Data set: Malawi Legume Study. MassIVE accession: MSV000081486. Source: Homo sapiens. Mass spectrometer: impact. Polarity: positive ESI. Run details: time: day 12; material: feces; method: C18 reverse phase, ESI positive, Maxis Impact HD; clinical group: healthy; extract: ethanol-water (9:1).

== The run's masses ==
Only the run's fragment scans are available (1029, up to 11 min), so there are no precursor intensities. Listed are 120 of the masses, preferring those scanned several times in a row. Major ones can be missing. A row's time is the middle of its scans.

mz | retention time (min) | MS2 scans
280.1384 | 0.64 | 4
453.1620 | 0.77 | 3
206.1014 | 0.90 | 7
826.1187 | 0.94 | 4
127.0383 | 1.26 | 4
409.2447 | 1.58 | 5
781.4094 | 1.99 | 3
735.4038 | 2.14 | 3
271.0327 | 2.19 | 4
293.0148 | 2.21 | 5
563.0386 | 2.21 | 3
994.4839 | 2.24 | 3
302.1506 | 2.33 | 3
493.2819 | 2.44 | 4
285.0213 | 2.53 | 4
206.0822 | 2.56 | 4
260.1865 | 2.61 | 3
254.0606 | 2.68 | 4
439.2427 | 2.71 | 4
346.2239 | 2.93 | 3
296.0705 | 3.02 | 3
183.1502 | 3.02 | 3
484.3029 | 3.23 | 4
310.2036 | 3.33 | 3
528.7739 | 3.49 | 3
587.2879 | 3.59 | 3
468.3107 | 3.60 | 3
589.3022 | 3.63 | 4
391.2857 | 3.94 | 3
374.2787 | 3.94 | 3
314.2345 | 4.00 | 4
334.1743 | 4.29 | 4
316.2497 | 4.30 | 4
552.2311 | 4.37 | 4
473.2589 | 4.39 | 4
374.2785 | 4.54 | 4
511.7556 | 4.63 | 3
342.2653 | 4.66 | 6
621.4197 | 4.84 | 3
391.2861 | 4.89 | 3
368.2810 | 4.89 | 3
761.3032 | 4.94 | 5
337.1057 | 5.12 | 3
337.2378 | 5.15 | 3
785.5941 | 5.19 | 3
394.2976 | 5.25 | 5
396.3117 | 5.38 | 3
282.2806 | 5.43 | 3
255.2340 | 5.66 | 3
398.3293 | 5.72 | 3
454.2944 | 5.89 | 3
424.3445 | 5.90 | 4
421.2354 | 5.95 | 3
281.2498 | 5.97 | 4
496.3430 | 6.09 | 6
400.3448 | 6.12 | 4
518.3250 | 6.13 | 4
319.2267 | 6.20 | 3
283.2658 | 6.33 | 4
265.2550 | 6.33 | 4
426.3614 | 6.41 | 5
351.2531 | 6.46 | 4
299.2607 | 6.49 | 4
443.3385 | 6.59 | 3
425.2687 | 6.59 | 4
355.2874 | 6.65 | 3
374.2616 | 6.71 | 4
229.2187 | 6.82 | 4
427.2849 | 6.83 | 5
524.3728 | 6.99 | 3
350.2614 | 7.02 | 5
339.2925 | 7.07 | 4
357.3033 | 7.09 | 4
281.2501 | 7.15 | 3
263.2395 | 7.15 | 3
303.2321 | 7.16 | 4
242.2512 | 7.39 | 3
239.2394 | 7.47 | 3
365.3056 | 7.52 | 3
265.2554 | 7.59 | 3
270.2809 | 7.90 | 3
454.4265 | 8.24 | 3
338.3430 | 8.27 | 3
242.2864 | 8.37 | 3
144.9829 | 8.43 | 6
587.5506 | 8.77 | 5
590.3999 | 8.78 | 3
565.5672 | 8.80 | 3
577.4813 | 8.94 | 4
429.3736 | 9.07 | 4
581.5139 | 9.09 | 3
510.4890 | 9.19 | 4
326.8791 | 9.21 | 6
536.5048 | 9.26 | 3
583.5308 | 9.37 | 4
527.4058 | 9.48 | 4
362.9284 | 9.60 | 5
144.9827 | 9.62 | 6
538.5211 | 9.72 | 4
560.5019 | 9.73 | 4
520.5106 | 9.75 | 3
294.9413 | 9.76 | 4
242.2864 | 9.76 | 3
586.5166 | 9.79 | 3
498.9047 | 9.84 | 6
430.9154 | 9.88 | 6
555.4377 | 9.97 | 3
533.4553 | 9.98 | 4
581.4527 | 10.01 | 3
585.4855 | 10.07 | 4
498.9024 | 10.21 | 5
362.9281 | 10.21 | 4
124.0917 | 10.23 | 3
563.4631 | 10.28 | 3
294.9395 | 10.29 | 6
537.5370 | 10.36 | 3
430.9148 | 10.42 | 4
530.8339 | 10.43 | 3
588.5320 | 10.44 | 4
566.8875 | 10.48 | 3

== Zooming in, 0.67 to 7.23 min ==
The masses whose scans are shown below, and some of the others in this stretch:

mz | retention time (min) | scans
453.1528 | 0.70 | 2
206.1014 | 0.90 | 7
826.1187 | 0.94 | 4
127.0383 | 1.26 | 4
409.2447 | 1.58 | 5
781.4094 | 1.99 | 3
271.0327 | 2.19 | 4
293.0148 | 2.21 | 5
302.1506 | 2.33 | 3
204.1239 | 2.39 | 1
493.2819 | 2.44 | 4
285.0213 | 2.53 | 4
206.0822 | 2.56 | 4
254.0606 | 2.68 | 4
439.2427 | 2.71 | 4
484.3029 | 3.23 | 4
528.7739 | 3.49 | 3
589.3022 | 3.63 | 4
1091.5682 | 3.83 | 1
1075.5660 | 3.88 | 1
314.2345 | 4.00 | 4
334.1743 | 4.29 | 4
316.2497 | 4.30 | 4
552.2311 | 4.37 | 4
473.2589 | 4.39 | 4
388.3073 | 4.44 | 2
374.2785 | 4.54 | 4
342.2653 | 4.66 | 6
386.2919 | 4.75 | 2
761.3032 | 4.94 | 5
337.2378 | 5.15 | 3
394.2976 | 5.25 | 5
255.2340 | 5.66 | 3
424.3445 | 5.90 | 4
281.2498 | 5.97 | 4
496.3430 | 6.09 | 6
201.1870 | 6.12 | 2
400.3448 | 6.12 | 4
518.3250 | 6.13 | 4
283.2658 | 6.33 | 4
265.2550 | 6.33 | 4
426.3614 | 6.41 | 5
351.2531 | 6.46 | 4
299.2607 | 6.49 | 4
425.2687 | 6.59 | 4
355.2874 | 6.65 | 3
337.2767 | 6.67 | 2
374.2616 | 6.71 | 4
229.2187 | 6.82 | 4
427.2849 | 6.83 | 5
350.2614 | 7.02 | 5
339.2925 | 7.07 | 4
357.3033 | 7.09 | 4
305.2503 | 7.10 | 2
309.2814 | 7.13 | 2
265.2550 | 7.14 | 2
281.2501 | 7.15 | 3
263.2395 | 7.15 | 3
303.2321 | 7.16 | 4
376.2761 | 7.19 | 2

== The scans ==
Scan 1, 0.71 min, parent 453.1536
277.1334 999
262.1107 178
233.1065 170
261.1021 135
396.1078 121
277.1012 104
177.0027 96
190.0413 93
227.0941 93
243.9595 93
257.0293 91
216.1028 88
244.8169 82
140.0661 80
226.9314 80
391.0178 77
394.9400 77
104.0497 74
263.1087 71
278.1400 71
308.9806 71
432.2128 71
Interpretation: Candidate ion formulas, none certain: C20H25N2O10+, score 0.09.

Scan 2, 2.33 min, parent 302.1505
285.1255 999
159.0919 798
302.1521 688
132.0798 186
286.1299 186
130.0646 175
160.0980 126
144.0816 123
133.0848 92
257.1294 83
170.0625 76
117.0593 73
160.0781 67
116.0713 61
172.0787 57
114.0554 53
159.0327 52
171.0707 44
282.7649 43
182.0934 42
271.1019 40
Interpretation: Level 3: C16H19N3O3 | [M+H]+ | trp-pro or isomer | OC(=O)C1CCCN1C(=O)C(N)Cc1c[nH]c2ccccc12

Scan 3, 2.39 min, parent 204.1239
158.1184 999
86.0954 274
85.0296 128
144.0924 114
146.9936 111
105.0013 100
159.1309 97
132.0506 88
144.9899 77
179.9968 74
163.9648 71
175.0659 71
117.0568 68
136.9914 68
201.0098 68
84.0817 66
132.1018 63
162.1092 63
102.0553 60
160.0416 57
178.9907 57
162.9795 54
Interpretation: The ion is C9H18NO4+.

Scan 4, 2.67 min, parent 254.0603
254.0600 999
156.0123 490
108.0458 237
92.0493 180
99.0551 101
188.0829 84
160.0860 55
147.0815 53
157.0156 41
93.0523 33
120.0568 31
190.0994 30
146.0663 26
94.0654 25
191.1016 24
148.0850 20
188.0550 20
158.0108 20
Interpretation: Ion C10H12N3O3S+, likely [M+H]+ of C10H11N3O3S; structure open. Class: Benzene and substituted derivatives.

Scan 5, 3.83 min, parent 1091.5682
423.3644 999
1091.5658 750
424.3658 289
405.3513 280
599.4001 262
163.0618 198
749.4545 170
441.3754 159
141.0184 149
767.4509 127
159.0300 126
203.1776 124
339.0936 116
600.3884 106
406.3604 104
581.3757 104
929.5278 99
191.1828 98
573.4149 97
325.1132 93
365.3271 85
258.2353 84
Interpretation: Ion C53H87O23+, likely [M+H]+ of C53H86O23; structure open.
Structure candidates for C53H86O23 [M+H]+, most likely first: CC1(C)CC(OC2OCC(O)C(O)C2O)C2(C)CCC3(C)C(=CCC4C5(C)CCC(OC6OC(C(=O)O)C(O)C(O)C6OC6OC(CO)C(O)C(O)C6OC6OC(CO)C(O)C(O)C6O)C(C)(CO)C5CCC43C)C2C1 (in silico): 9%; CC1(C)CC2C3=CCC4C5(C)CCC(OC6OC(C(=O)O)C(O)C(O)C6OC6OC(CO)C(O)C(O)C6OC6OC(CO)C(O)C(O)C6O)C(C)(CO)C5CCC4(C)C3(C)CCC2(C)CC1OC1OCC(O)C(O)C1O: 8%; none of these: 83%

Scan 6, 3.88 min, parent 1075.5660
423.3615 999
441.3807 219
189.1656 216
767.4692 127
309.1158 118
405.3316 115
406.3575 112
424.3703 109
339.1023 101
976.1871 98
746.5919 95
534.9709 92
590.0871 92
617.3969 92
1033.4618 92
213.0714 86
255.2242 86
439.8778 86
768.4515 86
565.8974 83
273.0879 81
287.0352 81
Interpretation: Ion C53H87O22+, likely [M+H]+ of C53H86O22; structure open. A better scan would help confirm this.
Structure candidates for C53H86O22 [M+H]+, most likely first: CC1OC(OC2C(OC3C(OC4CCC5(C)C(CCC6(C)C5CC=C5C7CC(C)(C)CC(O)C7(C)CCC56C)C4(C)CO)OC(C(=O)O)C(O)C3O)OC(CO)C(O)C2OC2OCC(O)C(O)C2O)C(O)C(O)C1O: 18%; CC1OC(OC2CC(C)(C)CC3C4=CCC5C6(C)CCC(OC7OC(C(=O)O)C(O)C(O)C7OC7OC(CO)C(O)C(O)C7OC7OCC(O)C(O)C7O)C(C)(CO)C6CCC5(C)C4(C)CCC23C)C(O)C(O)C1O: 17%; soysaponin A2, CC1OC(OC2C(OC3CC(C)(C)CC4C5=CCC6C7(C)CCC(OC8OC(C(=O)O)C(O)C(O)C8OC8OC(CO)C(O)C(O)C8O)C(C)(CO)C7CCC6(C)C5(C)CCC34C)OCC(O)C2O)C(O)C(O)C1O: 7%; CC1OC(OC2C(OC3C(OC4CCC5(C)C(CCC6(C)C5CC=C5C7CC(C)(C)CC(OC8OCC(O)C(O)C8O)C7(C)CCC56C)C4(C)CO)OC(C(=O)O)C(O)C3O)OC(CO)C(O)C2O)C(O)C(O)C1O: 5%; CC1OC(OC2C(OC3C(OC4CCC5(C)C(CCC6(C)C5CC=C5C7CC(C)(COC8OC(CO)C(O)C(O)C8O)CC(O)C7(C)CCC56C)C4(C)C)OC(C(=O)O)C(O)C3O)OCC(O)C2O)C(O)C(O)C1O: 3%; none of these: 50%

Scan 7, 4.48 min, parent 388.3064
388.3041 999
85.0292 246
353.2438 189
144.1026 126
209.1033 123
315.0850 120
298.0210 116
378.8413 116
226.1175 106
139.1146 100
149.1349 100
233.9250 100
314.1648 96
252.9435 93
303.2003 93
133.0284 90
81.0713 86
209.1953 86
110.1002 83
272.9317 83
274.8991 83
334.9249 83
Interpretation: Fragments are those of a acylcarnitine. Mass fits CAR 14:0;O, C21H41NO5, as [M+H]+.

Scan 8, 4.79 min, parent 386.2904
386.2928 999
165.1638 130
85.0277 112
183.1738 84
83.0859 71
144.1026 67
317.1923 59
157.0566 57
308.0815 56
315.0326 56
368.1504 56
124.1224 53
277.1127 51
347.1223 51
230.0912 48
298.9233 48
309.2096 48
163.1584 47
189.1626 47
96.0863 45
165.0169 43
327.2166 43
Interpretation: [M+H]+ of CAR 14:1;O, C21H39NO5 (rule-based lipid annotation).

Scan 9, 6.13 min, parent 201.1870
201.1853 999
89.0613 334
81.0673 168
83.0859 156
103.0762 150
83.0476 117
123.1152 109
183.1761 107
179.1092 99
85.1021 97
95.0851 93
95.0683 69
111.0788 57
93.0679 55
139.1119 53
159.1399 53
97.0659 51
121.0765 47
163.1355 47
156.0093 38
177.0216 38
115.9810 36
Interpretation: The ion is C12H25O2+. Class: Fatty Acyls.

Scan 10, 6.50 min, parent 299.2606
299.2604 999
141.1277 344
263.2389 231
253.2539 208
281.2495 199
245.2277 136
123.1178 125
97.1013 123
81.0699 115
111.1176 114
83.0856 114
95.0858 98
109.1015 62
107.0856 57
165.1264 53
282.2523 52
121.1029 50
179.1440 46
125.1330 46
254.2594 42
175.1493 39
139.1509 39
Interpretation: Level 3: related to FA 18:2, with +H2O (+18.0106 Da). Ion formula C18H35O3+. The scaffold is a hypothesis.

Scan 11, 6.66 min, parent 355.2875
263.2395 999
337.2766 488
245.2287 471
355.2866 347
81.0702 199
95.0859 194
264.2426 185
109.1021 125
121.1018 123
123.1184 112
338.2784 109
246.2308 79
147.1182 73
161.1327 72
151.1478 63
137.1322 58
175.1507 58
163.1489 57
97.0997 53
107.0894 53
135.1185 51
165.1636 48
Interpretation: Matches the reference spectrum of MG 18:2: C21H38O4, ion [M+H]+.

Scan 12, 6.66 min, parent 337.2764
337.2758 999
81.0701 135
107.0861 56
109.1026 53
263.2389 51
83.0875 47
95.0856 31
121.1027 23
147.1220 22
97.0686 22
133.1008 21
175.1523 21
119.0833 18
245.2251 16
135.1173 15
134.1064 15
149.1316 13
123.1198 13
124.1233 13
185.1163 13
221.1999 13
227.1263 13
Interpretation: Appears at about the same time as scan 11, and the two masses fit one molecule, C21H38O4, as [M+H]+ there and [M+H-H2O]+ here. The ion is then C21H37O3+.

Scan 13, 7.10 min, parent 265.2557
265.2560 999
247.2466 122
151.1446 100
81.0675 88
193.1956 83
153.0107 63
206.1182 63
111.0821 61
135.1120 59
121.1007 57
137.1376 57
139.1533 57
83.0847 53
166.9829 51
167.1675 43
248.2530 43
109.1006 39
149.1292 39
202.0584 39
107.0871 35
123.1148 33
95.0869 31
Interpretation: Losses from the precursor: H2O to 247.2466. Tentative composition C18H33O+.

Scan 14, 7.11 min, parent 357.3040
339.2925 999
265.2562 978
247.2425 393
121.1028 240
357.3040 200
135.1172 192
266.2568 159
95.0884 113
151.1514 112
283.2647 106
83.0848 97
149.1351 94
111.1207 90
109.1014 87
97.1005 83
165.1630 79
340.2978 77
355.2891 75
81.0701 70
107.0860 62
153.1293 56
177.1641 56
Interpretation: Losses from the precursor: H2O to 339.2925. Ion C21H41O4+, likely [M+H]+ of C21H40O4; structure open. Class: Glycerolipids.

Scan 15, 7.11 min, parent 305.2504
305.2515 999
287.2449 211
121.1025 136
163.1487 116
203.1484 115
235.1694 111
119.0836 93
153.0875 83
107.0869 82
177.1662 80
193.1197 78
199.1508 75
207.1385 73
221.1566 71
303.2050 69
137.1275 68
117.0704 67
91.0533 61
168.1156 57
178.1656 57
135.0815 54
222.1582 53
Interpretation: The ion is C20H33O2+.

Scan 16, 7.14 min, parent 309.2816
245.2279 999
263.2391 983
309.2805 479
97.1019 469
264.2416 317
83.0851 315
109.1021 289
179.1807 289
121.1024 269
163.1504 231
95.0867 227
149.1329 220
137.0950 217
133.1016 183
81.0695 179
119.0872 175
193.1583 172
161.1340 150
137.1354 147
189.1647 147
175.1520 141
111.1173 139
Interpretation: Losses from the precursor: C2H6O to 263.2391. A weak lead: FA 18:2 ethyl ester, C20H36O2, [M+H]+.

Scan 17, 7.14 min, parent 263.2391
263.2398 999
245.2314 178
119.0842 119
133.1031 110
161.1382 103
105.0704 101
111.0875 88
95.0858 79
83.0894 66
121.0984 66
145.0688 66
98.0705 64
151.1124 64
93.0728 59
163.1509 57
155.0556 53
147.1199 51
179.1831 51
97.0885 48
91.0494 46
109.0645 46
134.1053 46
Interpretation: The ion is C18H31O+.

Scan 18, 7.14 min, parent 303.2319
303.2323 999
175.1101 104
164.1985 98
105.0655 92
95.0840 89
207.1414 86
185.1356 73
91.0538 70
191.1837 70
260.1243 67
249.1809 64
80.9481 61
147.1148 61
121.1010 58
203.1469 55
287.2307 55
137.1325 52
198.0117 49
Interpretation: Tentative composition C20H31O2+. A better scan would help confirm this.

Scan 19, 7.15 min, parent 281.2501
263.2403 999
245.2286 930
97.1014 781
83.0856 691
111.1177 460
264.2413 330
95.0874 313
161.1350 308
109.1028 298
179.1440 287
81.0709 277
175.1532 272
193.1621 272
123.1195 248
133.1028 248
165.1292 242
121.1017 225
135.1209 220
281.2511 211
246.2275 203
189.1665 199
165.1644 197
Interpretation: Losses from the precursor: H2O to 263.2403, 2 H2O to 245.2286. A weak lead: FA 18:2, C18H32O2, [M+H]+.

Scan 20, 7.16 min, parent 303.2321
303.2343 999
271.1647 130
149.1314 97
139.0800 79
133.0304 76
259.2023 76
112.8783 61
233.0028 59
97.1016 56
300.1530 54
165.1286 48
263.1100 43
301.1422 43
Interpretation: Elutes with scan 19, and together they fit one molecule, C18H32O2, as [M+H]+ there and [M+Na]+ here. Without that clue: Tentative composition C20H31O2+. A better scan would help confirm this.

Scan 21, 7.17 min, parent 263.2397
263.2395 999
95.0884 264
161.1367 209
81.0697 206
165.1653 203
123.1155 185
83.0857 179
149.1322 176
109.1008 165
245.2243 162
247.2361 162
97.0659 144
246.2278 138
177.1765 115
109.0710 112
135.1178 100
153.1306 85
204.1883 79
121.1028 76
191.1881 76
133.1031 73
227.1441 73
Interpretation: Comes out with scan 19, and the two masses fit one molecule, C18H32O2, as [M+H]+ there and [M+H-H2O]+ here. So this ion is probably C18H31O+.

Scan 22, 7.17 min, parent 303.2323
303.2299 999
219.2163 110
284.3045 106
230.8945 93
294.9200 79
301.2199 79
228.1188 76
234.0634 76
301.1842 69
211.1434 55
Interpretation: Elutes with scan 19, and the two masses fit one molecule, C18H32O2, as [M+H]+ there and [M+Na]+ here. That would make the ion C18H32NaO2+.

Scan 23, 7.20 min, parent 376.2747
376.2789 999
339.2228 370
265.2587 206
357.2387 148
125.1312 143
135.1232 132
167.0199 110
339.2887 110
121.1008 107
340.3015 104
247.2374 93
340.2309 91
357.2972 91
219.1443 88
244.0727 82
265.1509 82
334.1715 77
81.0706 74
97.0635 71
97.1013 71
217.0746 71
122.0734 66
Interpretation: Low-mass fragments fit 97.1013 C7H13+.

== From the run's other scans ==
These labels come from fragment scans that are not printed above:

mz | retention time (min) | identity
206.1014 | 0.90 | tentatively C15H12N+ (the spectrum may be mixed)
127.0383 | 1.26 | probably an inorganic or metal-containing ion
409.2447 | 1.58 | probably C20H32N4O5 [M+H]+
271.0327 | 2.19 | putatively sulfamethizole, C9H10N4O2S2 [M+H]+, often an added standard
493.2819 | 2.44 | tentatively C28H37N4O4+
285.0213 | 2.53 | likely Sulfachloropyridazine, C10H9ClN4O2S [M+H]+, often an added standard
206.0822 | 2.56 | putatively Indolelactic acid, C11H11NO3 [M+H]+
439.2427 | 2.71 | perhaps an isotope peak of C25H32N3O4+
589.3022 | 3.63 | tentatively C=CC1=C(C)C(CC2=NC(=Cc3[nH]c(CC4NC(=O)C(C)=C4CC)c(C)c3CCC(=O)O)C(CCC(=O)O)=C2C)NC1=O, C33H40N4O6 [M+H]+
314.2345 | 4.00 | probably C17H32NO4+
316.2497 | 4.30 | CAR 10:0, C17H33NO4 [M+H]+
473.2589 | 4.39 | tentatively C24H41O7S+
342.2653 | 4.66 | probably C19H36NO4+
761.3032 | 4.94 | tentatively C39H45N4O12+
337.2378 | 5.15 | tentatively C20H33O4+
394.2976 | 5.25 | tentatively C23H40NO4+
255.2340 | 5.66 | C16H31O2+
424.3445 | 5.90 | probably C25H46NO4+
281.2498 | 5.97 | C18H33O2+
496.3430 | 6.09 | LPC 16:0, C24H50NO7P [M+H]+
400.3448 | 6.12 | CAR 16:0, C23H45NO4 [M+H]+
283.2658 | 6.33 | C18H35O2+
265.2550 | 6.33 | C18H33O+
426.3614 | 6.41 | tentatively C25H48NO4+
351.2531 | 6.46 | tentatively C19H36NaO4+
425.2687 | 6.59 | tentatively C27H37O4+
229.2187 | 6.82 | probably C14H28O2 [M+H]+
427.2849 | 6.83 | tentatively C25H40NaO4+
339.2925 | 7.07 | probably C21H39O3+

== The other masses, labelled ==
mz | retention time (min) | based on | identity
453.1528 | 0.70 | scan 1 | no label
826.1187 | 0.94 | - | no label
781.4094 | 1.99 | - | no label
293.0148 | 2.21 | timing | probably [M+Na]+ of the molecule that gives 271.0327 (putatively sulfamethizole), often an added standard
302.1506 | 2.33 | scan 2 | tentatively trp-pro or an isomer, C16H19N3O3 [M+H]+
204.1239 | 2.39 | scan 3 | C9H18NO4+
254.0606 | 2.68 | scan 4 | probably C10H11N3O3S [M+H]+
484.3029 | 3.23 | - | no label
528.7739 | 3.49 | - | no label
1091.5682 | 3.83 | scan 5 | probably C53H86O23 [M+H]+
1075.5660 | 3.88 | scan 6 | probably C53H86O22 [M+H]+
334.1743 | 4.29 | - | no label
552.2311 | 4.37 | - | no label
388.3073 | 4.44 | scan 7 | CAR 14:0;O, C21H41NO5 [M+H]+
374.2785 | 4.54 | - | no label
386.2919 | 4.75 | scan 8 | CAR 14:1;O, C21H39NO5 [M+H]+
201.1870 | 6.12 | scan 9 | C12H25O2+
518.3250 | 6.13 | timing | probably [M+Na]+ of the molecule that gives 496.3430 (LPC 16:0)
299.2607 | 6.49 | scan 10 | C18H35O3+
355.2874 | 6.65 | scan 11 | putatively MG 18:2, C21H38O4 [M+H]+
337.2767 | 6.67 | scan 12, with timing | probably [M+H-H2O]+ of the molecule that gives 355.2874 (putatively MG 18:2)
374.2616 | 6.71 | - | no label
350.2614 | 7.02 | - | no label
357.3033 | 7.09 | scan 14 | probably C21H40O4 [M+H]+
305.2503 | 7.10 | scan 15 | probably C20H33O2+
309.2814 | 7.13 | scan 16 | tentatively FA 18:2 ethyl ester, C20H36O2 [M+H]+
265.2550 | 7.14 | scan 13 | tentatively C18H33O+
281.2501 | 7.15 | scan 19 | tentatively FA 18:2, C18H32O2 [M+H]+
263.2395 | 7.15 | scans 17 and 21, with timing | probably [M+H-H2O]+ of the molecule that gives 281.2501 (tentatively FA 18:2)
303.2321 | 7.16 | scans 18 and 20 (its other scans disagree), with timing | tentatively C20H31O2+, though it may just be [M+Na]+ of the molecule that gives 281.2501 (tentatively FA 18:2)
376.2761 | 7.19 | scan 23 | no label

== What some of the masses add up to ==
- At 2.19 min, 2 masses probably come from one molecule, putatively sulfamethizole (C9H10N4O2S2), often an added standard: 271.0327 [M+H]+ and 293.0148 [M+Na]+.
- At 6.09 min, 2 masses probably come from one molecule, LPC 16:0 (C24H50NO7P): 496.3430 [M+H]+ and 518.3250 [M+Na]+.
- At 6.65 min, 2 masses probably come from one molecule, putatively MG 18:2 (C21H38O4): 355.2874 [M+H]+ and 337.2767 [M+H-H2O]+.
- At 7.15 min, 2 masses probably come from one molecule, tentatively FA 18:2 (C18H32O2): 281.2501 [M+H]+ and 263.2395 [M+H-H2O]+.